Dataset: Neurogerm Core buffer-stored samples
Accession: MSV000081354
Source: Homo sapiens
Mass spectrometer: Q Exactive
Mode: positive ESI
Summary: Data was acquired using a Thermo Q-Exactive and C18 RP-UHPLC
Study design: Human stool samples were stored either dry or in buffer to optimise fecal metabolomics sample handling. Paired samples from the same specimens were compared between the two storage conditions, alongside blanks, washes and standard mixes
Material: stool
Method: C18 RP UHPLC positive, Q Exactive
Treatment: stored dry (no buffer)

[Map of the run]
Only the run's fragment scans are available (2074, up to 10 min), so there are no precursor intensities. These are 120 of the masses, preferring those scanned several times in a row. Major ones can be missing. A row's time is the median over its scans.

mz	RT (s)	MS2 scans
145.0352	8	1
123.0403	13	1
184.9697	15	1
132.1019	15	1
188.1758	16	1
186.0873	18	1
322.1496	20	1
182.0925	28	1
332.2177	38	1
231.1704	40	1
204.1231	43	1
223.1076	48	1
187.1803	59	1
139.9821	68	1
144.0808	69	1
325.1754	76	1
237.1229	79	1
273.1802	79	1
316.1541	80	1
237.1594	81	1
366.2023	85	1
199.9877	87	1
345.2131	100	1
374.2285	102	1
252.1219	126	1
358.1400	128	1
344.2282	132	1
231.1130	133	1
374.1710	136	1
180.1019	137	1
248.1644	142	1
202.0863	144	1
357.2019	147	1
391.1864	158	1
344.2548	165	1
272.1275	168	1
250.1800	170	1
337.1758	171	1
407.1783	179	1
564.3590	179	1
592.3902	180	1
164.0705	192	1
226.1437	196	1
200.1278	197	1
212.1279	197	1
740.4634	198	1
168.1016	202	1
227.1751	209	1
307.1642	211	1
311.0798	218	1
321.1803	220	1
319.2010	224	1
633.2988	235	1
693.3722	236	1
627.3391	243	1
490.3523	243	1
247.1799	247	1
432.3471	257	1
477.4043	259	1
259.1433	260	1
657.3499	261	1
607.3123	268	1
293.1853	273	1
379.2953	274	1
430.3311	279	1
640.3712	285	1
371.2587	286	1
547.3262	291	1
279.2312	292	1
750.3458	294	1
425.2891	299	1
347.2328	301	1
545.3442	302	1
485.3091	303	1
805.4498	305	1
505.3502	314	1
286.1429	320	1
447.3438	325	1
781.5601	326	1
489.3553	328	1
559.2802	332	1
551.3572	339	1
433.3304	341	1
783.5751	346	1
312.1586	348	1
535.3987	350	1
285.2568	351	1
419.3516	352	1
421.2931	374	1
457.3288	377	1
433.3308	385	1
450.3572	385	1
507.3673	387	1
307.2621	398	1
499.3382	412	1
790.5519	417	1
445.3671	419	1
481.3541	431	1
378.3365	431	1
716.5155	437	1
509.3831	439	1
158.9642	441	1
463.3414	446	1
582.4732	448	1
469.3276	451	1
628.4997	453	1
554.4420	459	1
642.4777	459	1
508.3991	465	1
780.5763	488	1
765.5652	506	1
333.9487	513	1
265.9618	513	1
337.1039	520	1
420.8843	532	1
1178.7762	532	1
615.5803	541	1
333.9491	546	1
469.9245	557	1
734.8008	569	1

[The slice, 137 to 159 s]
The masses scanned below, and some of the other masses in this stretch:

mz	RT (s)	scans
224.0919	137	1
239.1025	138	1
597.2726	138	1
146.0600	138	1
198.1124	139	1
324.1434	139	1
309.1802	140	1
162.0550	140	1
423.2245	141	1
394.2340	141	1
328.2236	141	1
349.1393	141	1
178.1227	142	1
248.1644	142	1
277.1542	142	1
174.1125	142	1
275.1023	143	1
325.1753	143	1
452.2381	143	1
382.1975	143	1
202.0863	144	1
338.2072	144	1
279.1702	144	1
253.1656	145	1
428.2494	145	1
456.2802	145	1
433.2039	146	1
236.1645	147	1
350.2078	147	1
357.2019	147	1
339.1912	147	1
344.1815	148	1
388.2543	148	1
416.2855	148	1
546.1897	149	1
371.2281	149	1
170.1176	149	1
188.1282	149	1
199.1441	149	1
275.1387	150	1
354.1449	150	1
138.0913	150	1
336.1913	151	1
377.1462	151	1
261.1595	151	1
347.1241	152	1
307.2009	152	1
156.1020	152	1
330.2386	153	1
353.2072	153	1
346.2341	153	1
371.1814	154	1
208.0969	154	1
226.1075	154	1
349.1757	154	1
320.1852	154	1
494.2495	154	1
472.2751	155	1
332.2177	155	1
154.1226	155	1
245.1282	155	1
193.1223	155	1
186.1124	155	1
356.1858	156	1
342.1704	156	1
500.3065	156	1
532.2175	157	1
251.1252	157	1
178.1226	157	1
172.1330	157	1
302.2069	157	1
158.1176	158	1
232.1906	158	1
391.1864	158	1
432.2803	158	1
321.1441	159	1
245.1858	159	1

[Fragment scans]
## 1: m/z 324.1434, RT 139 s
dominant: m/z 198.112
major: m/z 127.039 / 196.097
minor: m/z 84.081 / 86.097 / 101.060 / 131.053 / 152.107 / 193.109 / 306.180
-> Ion C16H22NO6+, likely [M+H]+ of C16H21NO6; structure open.
Fragment ions:
m/z 198.112 C10H16NO3+
m/z 196.097 C10H14NO3+
m/z 152.107 C9H14NO+
m/z 127.039 C6H7O3+
m/z 101.060 C5H9O2+
m/z 86.097 C5H12N+
m/z 84.081 C5H10N+

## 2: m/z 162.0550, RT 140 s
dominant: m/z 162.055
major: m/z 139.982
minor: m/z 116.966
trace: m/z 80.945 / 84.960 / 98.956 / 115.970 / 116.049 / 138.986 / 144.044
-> Likely magnesium adduct ion: MgC3H12N3OS+.

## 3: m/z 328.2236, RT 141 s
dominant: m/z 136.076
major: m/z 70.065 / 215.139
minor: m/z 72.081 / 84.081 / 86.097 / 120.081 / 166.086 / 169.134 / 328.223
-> Tentatively Ile-Pro-Val, CCC(C)C(N)C(=O)N1CCCC1C(=O)NC(C(=O)O)C(C)C or a related isomer (C16H29N3O4, [M+H]+).
Fragment ions:
m/z 328.223 precursor
m/z 215.139 C10H19N2O3+
m/z 169.134 C9H17N2O+
m/z 166.086 C9H12NO2+
m/z 136.076 C8H10NO+
m/z 120.081 C8H10N+
m/z 86.097 C5H12N+
m/z 84.081 C5H10N+
m/z 72.081 C4H10N+
m/z 70.065 C4H8N+

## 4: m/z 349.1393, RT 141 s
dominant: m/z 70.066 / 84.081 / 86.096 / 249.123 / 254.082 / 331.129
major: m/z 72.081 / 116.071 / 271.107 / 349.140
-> Mass differences fit H2O to 331.129. Candidate ion formulas, none certain: C17H21N2O6+ 0.88. If right, neutral C17H20N2O6, [M+H]+. Under C17H21N2O6+: assigned ions: 331.129 C17H19N2O5+, 271.107 C15H15N2O3+, 254.082 C15H12NO3+, 249.123 C13H17N2O3+, 116.071 C5H10NO2+, 86.096 C5H12N+, 84.081 C5H10N+, 72.081 C4H10N+, 70.066 C4H8N+.

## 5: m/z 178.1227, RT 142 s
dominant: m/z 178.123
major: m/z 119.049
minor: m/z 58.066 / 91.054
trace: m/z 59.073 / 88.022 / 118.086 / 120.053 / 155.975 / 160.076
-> The ion is C11H16NO+. Likely class: Benzene and substituted derivatives.
Structure candidates for C11H16NO [M]+, most likely first:
34% (3-formylphenyl)methyl-trimethylazanium, C[N+](C)(C)Cc1cccc(C=O)c1
27% (2-formylphenyl)methyl-trimethylazanium, C[N+](C)(C)Cc1ccccc1C=O
16% trimethyl(phenacyl)azanium, C[N+](C)(C)CC(=O)c1ccccc1
4% (4-formylphenyl)methyl-trimethylazanium, C[N+](C)(C)Cc1ccc(C=O)cc1
19% something else
Fragment ions:
m/z 178.123 precursor
m/z 119.049 C8H7O+ loss of C3H9N
m/z 91.054 C7H7+ loss of C4H9NO
m/z 58.066 C3H8N+

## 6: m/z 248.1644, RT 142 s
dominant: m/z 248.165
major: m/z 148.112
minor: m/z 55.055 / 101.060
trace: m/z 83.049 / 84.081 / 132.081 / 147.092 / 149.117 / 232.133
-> The ion is C15H22NO2+.
Fragment ions:
m/z 248.165 precursor
m/z 232.133 C14H18NO2+ loss of CH4
m/z 148.112 C10H14N+
m/z 101.060 C5H9O2+
m/z 84.081 C5H10N+
m/z 83.049 C5H7O+
m/z 55.055 C4H7+

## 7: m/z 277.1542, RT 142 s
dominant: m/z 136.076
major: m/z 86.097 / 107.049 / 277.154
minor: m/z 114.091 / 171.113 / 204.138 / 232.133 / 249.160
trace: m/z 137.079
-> Neutral formula C15H20N2O3 ([M+H]+); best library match Cyclo(Tyr-Leu), SMILES CC(C)CC1NC(=O)C(Cc2ccc(O)cc2)NC1=O. No standard was run, so an isomer is possible. Compound class: Organic acids and derivatives / Carboxylic acids and derivatives.
Fragment ions:
m/z 277.154 precursor
m/z 249.160 C14H21N2O2+ loss of CO
m/z 232.133 C14H18NO2+ loss of CH3NO
m/z 204.138 C13H18NO+ loss of C2H3NO2
m/z 171.113 C8H15N2O2+
m/z 136.076 C8H10NO+
m/z 114.091 C6H12NO+
m/z 107.049 C7H7O+
m/z 86.097 C5H12N+

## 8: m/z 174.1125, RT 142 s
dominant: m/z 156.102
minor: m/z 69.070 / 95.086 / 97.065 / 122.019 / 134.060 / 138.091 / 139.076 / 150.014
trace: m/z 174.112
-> The ion is C8H16NO3+.
Fragment ions:
m/z 174.112 precursor
m/z 156.102 C8H14NO2+ loss of H2O
m/z 139.076 C8H11O2+ loss of H2O + NH3
m/z 138.091 C8H12NO+ loss of 2 H2O
m/z 97.065 C6H9O+ loss of C2H7NO2
m/z 95.086 C7H11+ loss of CH5NO3
m/z 69.070 C5H9+

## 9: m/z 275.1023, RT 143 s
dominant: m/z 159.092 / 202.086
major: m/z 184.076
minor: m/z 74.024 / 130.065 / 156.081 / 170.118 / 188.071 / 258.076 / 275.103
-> Formula only (level 4): C14H14N2O4, [M+H]+.
Fragment ions:
m/z 275.103 precursor
m/z 258.076 C14H12NO4+ loss of NH3
m/z 202.086 C12H12NO2+ loss of C2H3NO2
m/z 188.071 C11H10NO2+ loss of C3H5NO2
m/z 184.076 C12H10NO+ loss of C2H5NO3
m/z 159.092 C10H11N2+
m/z 156.081 C11H10N+
m/z 130.065 C9H8N+
m/z 74.024 C2H4NO2+

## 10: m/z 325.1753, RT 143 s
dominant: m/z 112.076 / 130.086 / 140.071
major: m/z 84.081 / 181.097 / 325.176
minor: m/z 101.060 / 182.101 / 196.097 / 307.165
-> Best ion formula, uncertain: C16H25N2O5+.
Fragment ions:
m/z 325.176 precursor
m/z 307.165 C16H23N2O4+ loss of H2O
m/z 196.097 C10H14NO3+
m/z 181.097 C9H13N2O2+
m/z 140.071 C7H10NO2+
m/z 130.086 C6H12NO2+
m/z 112.076 C6H10NO+
m/z 101.060 C5H9O2+
m/z 84.081 C5H10N+

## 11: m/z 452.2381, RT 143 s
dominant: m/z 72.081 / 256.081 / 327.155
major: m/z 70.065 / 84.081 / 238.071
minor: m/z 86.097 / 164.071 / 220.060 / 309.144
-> Best ion formula, uncertain: C22H34N3O7+.
Fragment ions:
m/z 327.155 C15H23N2O6+
m/z 309.144 C15H21N2O5+
m/z 256.081 C11H14NO6+
m/z 238.071 C11H12NO5+
m/z 220.060 C11H10NO4+
m/z 164.071 C9H10NO2+
m/z 86.097 C5H12N+
m/z 84.081 C5H10N+
m/z 72.081 C4H10N+
m/z 70.065 C4H8N+

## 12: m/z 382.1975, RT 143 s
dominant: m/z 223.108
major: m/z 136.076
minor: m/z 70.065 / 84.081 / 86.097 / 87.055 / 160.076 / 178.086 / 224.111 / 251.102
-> Tentatively Ser-Tyr-Ile, CCC(C)C(NC(=O)C(Cc1ccc(O)cc1)NC(=O)C(N)CO)C(=O)O or a related isomer (C18H27N3O6, [M+H]+). Likely class: Polypeptides.
Structure candidates for C18H27N3O6 [M+H]+, most likely first:
18% Ser-Tyr-Ile, CCC(C)C(NC(=O)C(Cc1ccc(O)cc1)NC(=O)C(N)CO)C(=O)O
13% Ser-Tyr-Leu, CC(C)CC(NC(=O)C(Cc1ccc(O)cc1)NC(=O)C(N)CO)C(=O)O
69% something else
Fragment ions:
m/z 251.102 C12H15N2O4+
m/z 223.108 C11H15N2O3+
m/z 178.086 C10H12NO2+
m/z 160.076 C10H10NO+
m/z 136.076 C8H10NO+
m/z 87.055 C3H7N2O+
m/z 86.097 C5H12N+
m/z 84.081 C5H10N+
m/z 70.065 C4H8N+

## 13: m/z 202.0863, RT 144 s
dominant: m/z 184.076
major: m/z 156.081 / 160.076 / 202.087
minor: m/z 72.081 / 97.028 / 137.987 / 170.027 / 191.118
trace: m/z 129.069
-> The ion is best explained as C12H12NO2+.
Fragment ions:
m/z 202.087 precursor
m/z 184.076 C12H10NO+ loss of H2O
m/z 160.076 C10H10NO+ loss of C2H2O
m/z 156.081 C11H10N+ loss of CH2O2
m/z 129.069 C10H9+ loss of C2H3NO2
m/z 97.028 C5H5O2+

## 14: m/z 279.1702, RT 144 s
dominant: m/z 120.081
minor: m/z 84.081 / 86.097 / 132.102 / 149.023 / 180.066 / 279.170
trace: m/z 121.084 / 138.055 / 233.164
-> Putatively H-Phe-Leu-OH (C15H22N2O3, [M+H]+): CC(C)CC(NC(=O)C(N)Cc1ccccc1)C(=O)O The isomer Phenylalanylisoleucine (CCC(C)C(NC(=O)C(N)Cc1ccccc1)C(=O)O) fits about as well. Compound class: Carboxylic acids and derivatives.
Fragment ions:
m/z 279.170 precursor
m/z 233.164 C14H21N2O+ loss of CH2O2
m/z 132.102 C6H14NO2+
m/z 120.081 C8H10N+
m/z 86.097 C5H12N+
m/z 84.081 C5H10N+

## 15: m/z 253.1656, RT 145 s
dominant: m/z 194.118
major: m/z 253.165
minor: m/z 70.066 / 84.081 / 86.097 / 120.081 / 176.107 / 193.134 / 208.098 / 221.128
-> Best ion formula, uncertain: C12H21N4O2+.
Fragment ions:
m/z 253.165 precursor
m/z 194.118 C11H16NO2+ loss of CH5N3
m/z 193.134 C11H17N2O+ loss of CH4N2O
m/z 176.107 C11H14NO+ loss of CH7N3O
m/z 120.081 C8H10N+
m/z 86.097 C5H12N+
m/z 84.081 C5H10N+
m/z 70.066 C4H8N+

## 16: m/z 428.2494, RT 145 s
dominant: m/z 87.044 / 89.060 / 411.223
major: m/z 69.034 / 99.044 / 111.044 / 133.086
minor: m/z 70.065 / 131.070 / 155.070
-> Ion C18H38NO10+, likely [M+NH4]+ of C18H34O10; structure open.
Fragment ions:
m/z 411.223 C18H35O10+ loss of NH3
m/z 155.070 C8H11O3+
m/z 133.086 C6H13O3+
m/z 131.070 C6H11O3+
m/z 111.044 C6H7O2+
m/z 99.044 C5H7O2+
m/z 89.060 C4H9O2+
m/z 87.044 C4H7O2+
m/z 69.034 C4H5O+

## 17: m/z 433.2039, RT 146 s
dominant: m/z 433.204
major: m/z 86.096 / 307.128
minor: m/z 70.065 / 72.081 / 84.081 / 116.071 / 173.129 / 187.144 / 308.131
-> Elutes with scan 16, and the two masses fit one molecule, C18H34O10, as [M+NH4]+ there and [M+Na]+ here. Going by this scan only: Small ions: 116.071 C5H10NO2+, 86.096 C5H12N+, 84.081 C5H10N+, 72.081 C4H10N+, 70.065 C4H8N+.

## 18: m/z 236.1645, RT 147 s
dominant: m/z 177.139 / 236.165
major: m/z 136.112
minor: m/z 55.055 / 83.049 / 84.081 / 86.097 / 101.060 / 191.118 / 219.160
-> The ion is C14H22NO2+.
Fragment ions:
m/z 236.165 precursor
m/z 136.112 C9H14N+
m/z 101.060 C5H9O2+
m/z 86.097 C5H12N+
m/z 84.081 C5H10N+
m/z 83.049 C5H7O+
m/z 55.055 C4H7+

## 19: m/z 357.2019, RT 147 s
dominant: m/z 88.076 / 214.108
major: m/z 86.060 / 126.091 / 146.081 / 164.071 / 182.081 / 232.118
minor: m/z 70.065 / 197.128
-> The ion is C17H29N2O6+. This ion alone may not settle the call.
Fragment ions:
m/z 232.118 C10H18NO5+
m/z 214.108 C10H16NO4+
m/z 197.128 C10H17N2O2+
m/z 182.081 C9H12NO3+
m/z 164.071 C9H10NO2+
m/z 146.081 C6H12NO3+
m/z 126.091 C7H12NO+
m/z 88.076 C4H10NO+
m/z 86.060 C4H8NO+
m/z 70.065 C4H8N+

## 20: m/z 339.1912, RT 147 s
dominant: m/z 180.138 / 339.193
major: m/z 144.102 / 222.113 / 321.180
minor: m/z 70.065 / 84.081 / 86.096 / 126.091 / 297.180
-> The ion is C17H27N2O5+.
Fragment ions:
m/z 339.193 precursor
m/z 321.180 C17H25N2O4+ loss of H2O
m/z 297.180 C15H25N2O4+ loss of C2H2O
m/z 222.113 C12H16NO3+
m/z 180.138 C11H18NO+
m/z 144.102 C7H14NO2+
m/z 126.091 C7H12NO+
m/z 86.096 C5H12N+
m/z 84.081 C5H10N+
m/z 70.065 C4H8N+

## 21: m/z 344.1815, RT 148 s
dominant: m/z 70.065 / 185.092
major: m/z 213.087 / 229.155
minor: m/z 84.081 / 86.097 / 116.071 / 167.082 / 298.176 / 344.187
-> Tentatively Asp-Pro-Ile, CCC(C)C(NC(=O)C1CCCN1C(=O)C(N)CC(=O)O)C(=O)O or a related isomer (C15H25N3O6, [M+H]+).
Structure candidates for C15H25N3O6 [M+H]+, most likely first:
25% Asp-Pro-Ile, CCC(C)C(NC(=O)C1CCCN1C(=O)C(N)CC(=O)O)C(=O)O
5% Asp-Pro-Leu, CC(C)CC(NC(=O)C1CCCN1C(=O)C(N)CC(=O)O)C(=O)O
4% Asp-Ile-Pro, CCC(C)C(NC(=O)C(N)CC(=O)O)C(=O)N1CCCC1C(=O)O
3% Pro-Asp-Ile, CCC(C)C(NC(=O)C(CC(=O)O)NC(=O)C1CCCN1)C(=O)O
63% something else
Fragment ions:
m/z 298.176 C14H24N3O4+ loss of CH2O2
m/z 229.155 C11H21N2O3+
m/z 213.087 C9H13N2O4+
m/z 185.092 C8H13N2O3+
m/z 167.082 C8H11N2O2+
m/z 116.071 C5H10NO2+
m/z 86.097 C5H12N+
m/z 84.081 C5H10N+
m/z 70.065 C4H8N+

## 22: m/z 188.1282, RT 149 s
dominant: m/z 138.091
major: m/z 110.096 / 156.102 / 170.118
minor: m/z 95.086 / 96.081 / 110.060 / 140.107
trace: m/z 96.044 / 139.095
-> The ion is C9H18NO3+.
Fragment ions:
m/z 170.118 C9H16NO2+ loss of H2O
m/z 156.102 C8H14NO2+ loss of CH4O
m/z 140.107 C8H14NO+ loss of CH4O2
m/z 138.091 C8H12NO+
m/z 110.096 C7H12N+ loss of C2H6O3
m/z 110.060 C6H8NO+
m/z 96.081 C6H10N+ loss of C3H8O3
m/z 96.044 C5H6NO+
m/z 95.086 C7H11+ loss of C2H7NO3

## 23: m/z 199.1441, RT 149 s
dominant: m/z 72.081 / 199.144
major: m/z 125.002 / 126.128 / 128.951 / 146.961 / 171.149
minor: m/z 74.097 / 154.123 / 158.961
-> Tentatively 3,6-Diisopropylpiperazine-2,5-dione, CC(C)C1NC(=O)C(C(C)C)NC1=O or a related isomer (C10H18N2O2, [M+H]+).
Structure candidates for C10H18N2O2 [M+H]+, most likely first:
32% 3,6-Diisopropylpiperazine-2,5-dione, CC(C)C1NC(=O)C(C(C)C)NC1=O
68% something else
Fragment ions:
m/z 199.144 precursor
m/z 171.149 C9H19N2O+ loss of CO
m/z 154.123 C9H16NO+ loss of CH3NO
m/z 126.128 C8H16N+ loss of C2H3NO2
m/z 74.097 C4H12N+
m/z 72.081 C4H10N+

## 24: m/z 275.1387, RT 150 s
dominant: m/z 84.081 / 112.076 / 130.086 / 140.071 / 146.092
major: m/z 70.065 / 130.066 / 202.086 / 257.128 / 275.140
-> Ion C15H19N2O3+, likely [M+H]+ of C15H18N2O3; structure open.
Structure candidates for C15H18N2O3 [M+H]+, most likely first:
10% O=C(O)CCCCNCC(=O)c1c[nH]c2ccccc12 (in silico)
90% something else
Fragment ions:
m/z 275.140 precursor
m/z 257.128 C15H17N2O2+ loss of H2O
m/z 202.086 C12H12NO2+ loss of C3H7NO
m/z 140.071 C7H10NO2+
m/z 130.086 C6H12NO2+
m/z 130.066 C9H8N+
m/z 112.076 C6H10NO+
m/z 84.081 C5H10N+
m/z 70.065 C4H8N+

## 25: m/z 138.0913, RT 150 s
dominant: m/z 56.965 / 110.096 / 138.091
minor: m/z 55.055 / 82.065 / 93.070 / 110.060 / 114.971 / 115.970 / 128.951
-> Best ion formula, uncertain: C8H12NO+.

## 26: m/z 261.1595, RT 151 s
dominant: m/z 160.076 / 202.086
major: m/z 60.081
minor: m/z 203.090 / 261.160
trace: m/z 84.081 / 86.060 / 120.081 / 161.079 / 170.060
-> The ion is C15H21N2O2+. Likely class: Carboxylic acids and derivatives.
Fragment ions:
m/z 261.160 precursor
m/z 202.086 C12H12NO2+ loss of C3H9N
m/z 160.076 C10H10NO+
m/z 60.081 C3H10N+

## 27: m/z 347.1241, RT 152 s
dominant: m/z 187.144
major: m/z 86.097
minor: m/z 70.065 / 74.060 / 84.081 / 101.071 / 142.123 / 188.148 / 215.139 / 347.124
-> Small ions: 142.123 C8H16NO+, 101.071 C4H9N2O+, 86.097 C5H12N+, 84.081 C5H10N+, 74.060 C3H8NO+, 70.065 C4H8N+.

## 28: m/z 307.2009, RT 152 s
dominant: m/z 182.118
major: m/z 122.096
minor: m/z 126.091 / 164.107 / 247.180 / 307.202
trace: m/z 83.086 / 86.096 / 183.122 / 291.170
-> Best ion formula, uncertain: C17H27N2O3+.
Fragment ions:
m/z 307.202 precursor
m/z 291.170 C16H23N2O3+ loss of CH4
m/z 247.180 C15H23N2O+ loss of C2H4O2
m/z 182.118 C10H16NO2+
m/z 164.107 C10H14NO+
m/z 126.091 C7H12NO+
m/z 122.096 C8H12N+
m/z 83.086 C6H11+

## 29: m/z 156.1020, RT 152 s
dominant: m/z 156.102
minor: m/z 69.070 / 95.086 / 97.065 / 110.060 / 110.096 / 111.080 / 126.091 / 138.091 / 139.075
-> The ion is C8H14NO2+.
Fragment ions:
m/z 156.102 precursor
m/z 139.075 C8H11O2+ loss of NH3
m/z 138.091 C8H12NO+ loss of H2O
m/z 126.091 C7H12NO+ loss of CH2O
m/z 111.080 C7H11O+ loss of CH3NO
m/z 110.096 C7H12N+ loss of CH2O2
m/z 110.060 C6H8NO+ loss of C2H6O
m/z 97.065 C6H9O+ loss of C2H5NO
m/z 95.086 C7H11+ loss of CH3NO2
m/z 69.070 C5H9+ loss of C3H5NO2

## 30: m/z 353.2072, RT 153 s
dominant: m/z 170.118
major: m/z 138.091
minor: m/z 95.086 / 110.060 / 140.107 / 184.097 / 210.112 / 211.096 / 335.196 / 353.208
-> Level 4: C18H28N2O5 | [M+H]+.
Fragment ions:
m/z 353.208 precursor
m/z 335.196 C18H27N2O4+ loss of H2O
m/z 211.096 C11H15O4+
m/z 210.112 C11H16NO3+
m/z 184.097 C9H14NO3+
m/z 170.118 C9H16NO2+
m/z 140.107 C8H14NO+
m/z 138.091 C8H12NO+
m/z 110.060 C6H8NO+
m/z 95.086 C7H11+

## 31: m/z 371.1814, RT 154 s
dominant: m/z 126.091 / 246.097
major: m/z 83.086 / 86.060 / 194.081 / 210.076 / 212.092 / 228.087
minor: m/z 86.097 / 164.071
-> Small ions: 126.091 C7H12NO+, 86.097 C5H12N+, 86.060 C4H8NO+, 83.086 C6H11+. Candidate ion formulas, none certain: C17H27N2O7+ 0.40.

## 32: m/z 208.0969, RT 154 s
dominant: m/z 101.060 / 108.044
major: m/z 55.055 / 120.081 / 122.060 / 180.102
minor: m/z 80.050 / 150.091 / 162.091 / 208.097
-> The ion is C11H14NO3+.
Fragment ions:
m/z 208.097 precursor
m/z 180.102 C10H14NO2+ loss of CO
m/z 162.091 C10H12NO+ loss of CH2O2
m/z 150.091 C9H12NO+ loss of C2H2O2
m/z 122.060 C7H8NO+ loss of C4H6O2
m/z 120.081 C8H10N+ loss of C3H4O3
m/z 108.044 C6H6NO+
m/z 101.060 C5H9O2+
m/z 80.050 C5H6N+
m/z 55.055 C4H7+

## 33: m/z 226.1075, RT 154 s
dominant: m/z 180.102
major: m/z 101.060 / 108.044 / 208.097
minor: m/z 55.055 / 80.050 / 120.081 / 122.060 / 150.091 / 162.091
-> Ion C11H16NO4+, likely [M+H]+ of C11H15NO4; structure open.
Structure candidates for C11H15NO4 [M+H]+, most likely first:
11% 5-[2-formyl-5-(hydroxymethyl)pyrrol-1-yl]pentanoic acid, O=Cc1ccc(CO)n1CCCCC(=O)O (in silico)
89% something else
Fragment ions:
m/z 208.097 C11H14NO3+ loss of H2O
m/z 180.102 C10H14NO2+ loss of CH2O2
m/z 162.091 C10H12NO+ loss of CH2O2 + H2O
m/z 150.091 C9H12NO+ loss of C2H4O3
m/z 122.060 C7H8NO+
m/z 120.081 C8H10N+
m/z 108.044 C6H6NO+
m/z 101.060 C5H9O2+
m/z 80.050 C5H6N+
m/z 55.055 C4H7+

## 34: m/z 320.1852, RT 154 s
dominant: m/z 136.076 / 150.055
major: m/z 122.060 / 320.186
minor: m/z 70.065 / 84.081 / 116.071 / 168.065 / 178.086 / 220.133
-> The ion is C18H26NO4+.
Fragment ions:
m/z 320.186 precursor
m/z 220.133 C13H18NO2+
m/z 178.086 C10H12NO2+
m/z 168.065 C8H10NO3+
m/z 150.055 C8H8NO2+
m/z 136.076 C8H10NO+
m/z 122.060 C7H8NO+
m/z 116.071 C5H10NO2+
m/z 84.081 C5H10N+
m/z 70.065 C4H8N+

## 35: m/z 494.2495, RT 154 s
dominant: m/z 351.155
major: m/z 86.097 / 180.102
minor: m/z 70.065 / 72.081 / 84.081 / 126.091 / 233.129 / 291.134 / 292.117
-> Best ion formula, uncertain: C24H36N3O8+.
Fragment ions:
m/z 351.155 C17H23N2O6+
m/z 292.117 C15H18NO5+
m/z 291.134 C15H19N2O4+
m/z 233.129 C13H17N2O2+
m/z 180.102 C10H14NO2+
m/z 126.091 C7H12NO+
m/z 86.097 C5H12N+
m/z 84.081 C5H10N+
m/z 72.081 C4H10N+
m/z 70.065 C4H8N+

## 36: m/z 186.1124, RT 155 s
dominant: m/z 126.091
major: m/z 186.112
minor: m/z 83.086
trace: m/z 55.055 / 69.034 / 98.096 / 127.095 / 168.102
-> The ion is C9H16NO3+.
Fragment ions:
m/z 186.112 precursor
m/z 126.091 C7H12NO+ loss of C2H4O2
m/z 83.086 C6H11+

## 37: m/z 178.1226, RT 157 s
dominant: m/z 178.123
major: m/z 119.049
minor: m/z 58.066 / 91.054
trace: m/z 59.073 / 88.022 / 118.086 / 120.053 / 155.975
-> The ion is C11H16NO+. Likely class: Benzene and substituted derivatives.
Structure candidates for C11H16NO [M]+, most likely first:
34% (3-formylphenyl)methyl-trimethylazanium, C[N+](C)(C)Cc1cccc(C=O)c1
27% (2-formylphenyl)methyl-trimethylazanium, C[N+](C)(C)Cc1ccccc1C=O
16% trimethyl(phenacyl)azanium, C[N+](C)(C)CC(=O)c1ccccc1
4% (4-formylphenyl)methyl-trimethylazanium, C[N+](C)(C)Cc1ccc(C=O)cc1
19% something else
Fragment ions:
m/z 178.123 precursor
m/z 119.049 C8H7O+ loss of C3H9N
m/z 91.054 C7H7+ loss of C4H9NO
m/z 58.066 C3H8N+

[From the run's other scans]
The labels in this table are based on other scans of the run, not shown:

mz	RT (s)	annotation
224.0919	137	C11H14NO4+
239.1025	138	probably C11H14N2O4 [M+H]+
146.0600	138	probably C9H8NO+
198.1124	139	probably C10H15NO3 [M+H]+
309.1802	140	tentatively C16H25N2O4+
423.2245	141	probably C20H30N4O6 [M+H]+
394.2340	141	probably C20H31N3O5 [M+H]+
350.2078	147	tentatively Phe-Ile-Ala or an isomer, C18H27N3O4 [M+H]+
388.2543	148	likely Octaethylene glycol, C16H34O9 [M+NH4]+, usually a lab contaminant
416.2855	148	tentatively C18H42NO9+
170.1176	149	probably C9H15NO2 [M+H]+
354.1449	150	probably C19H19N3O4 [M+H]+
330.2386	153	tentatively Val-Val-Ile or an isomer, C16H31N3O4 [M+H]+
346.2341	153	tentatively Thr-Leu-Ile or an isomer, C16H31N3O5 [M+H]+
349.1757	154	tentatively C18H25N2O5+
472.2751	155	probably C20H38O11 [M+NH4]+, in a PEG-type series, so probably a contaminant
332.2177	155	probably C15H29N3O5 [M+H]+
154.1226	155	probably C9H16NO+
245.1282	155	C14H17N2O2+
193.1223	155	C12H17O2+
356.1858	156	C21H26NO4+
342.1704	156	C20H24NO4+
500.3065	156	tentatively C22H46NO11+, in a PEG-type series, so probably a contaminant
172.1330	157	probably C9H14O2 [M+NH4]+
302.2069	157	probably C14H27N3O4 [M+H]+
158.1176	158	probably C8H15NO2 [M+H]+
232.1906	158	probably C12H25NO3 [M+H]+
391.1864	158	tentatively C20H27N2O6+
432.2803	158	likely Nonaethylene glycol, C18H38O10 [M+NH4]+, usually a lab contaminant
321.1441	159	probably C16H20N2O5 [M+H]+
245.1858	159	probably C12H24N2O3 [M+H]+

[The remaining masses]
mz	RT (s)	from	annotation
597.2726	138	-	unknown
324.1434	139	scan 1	probably C16H21NO6 [M+H]+
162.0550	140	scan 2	probably a magnesium adduct ion
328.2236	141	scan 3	tentatively Ile-Pro-Val or an isomer, C16H29N3O4 [M+H]+
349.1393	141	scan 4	unknown
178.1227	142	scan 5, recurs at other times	C11H16NO+ (perhaps background, or a peak's tail)
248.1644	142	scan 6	C15H22NO2+
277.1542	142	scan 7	putatively Cyclo(Tyr-Leu) or an isomer, C15H20N2O3 [M+H]+
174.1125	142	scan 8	C8H16NO3+
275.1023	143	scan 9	probably C14H14N2O4 [M+H]+
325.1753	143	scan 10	tentatively C16H25N2O5+
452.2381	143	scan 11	tentatively C22H34N3O7+
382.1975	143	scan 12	tentatively Ser-Tyr-Ile or an isomer, C18H27N3O6 [M+H]+
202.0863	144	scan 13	C12H12NO2+
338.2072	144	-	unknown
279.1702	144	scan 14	putatively H-Phe-Leu-OH or an isomer, C15H22N2O3 [M+H]+
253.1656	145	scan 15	tentatively C12H21N4O2+
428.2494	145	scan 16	probably C18H34O10 [M+NH4]+, in a PEG-type series, so probably a contaminant
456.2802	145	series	likely an ethoxylated polymer, one of a series 44.026 Da apart in neutral mass
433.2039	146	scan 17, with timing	probably [M+Na]+ of the molecule that gives 428.2494 (C18H34O10), in a PEG-type series, so probably a contaminant
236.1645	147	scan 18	C14H22NO2+
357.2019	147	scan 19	probably C17H29N2O6+
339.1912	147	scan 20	C17H27N2O5+
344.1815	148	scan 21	tentatively Asp-Pro-Ile or an isomer, C15H25N3O6 [M+H]+
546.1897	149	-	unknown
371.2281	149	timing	probably [M+H]+ of the molecule that gives 388.2543 (likely Octaethylene glycol), usually a lab contaminant
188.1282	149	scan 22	C9H18NO3+
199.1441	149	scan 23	tentatively 3,6-Diisopropylpiperazine-2,5-dione or an isomer, C10H18N2O2 [M+H]+
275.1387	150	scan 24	probably C15H18N2O3 [M+H]+
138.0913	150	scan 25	tentatively C8H12NO+
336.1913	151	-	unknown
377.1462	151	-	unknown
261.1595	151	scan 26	C15H21N2O2+
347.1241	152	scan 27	unknown
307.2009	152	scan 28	tentatively C17H27N2O3+
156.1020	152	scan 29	C8H14NO2+
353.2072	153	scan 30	probably C18H28N2O5 [M+H]+
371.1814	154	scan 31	unknown
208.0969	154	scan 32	C11H14NO3+
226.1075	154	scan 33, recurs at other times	probably C11H15NO4 [M+H]+ (perhaps background, or a peak's tail)
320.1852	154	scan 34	C18H26NO4+
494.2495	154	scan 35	tentatively C24H36N3O8+
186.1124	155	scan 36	C9H16NO3+
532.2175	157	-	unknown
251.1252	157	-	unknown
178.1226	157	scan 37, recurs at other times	C11H16NO+ (perhaps background, or a peak's tail)

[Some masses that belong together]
- At 145 s, 2 masses probably come from one molecule, C18H34O10, in a PEG-type series, so probably a contaminant: 428.2494 [M+NH4]+ and 433.2039 [M+Na]+.
- At 148 s, 2 masses probably come from one molecule, likely Octaethylene glycol (C16H34O9), usually a lab contaminant: 388.2543 [M+NH4]+ and 371.2281 [M+H]+.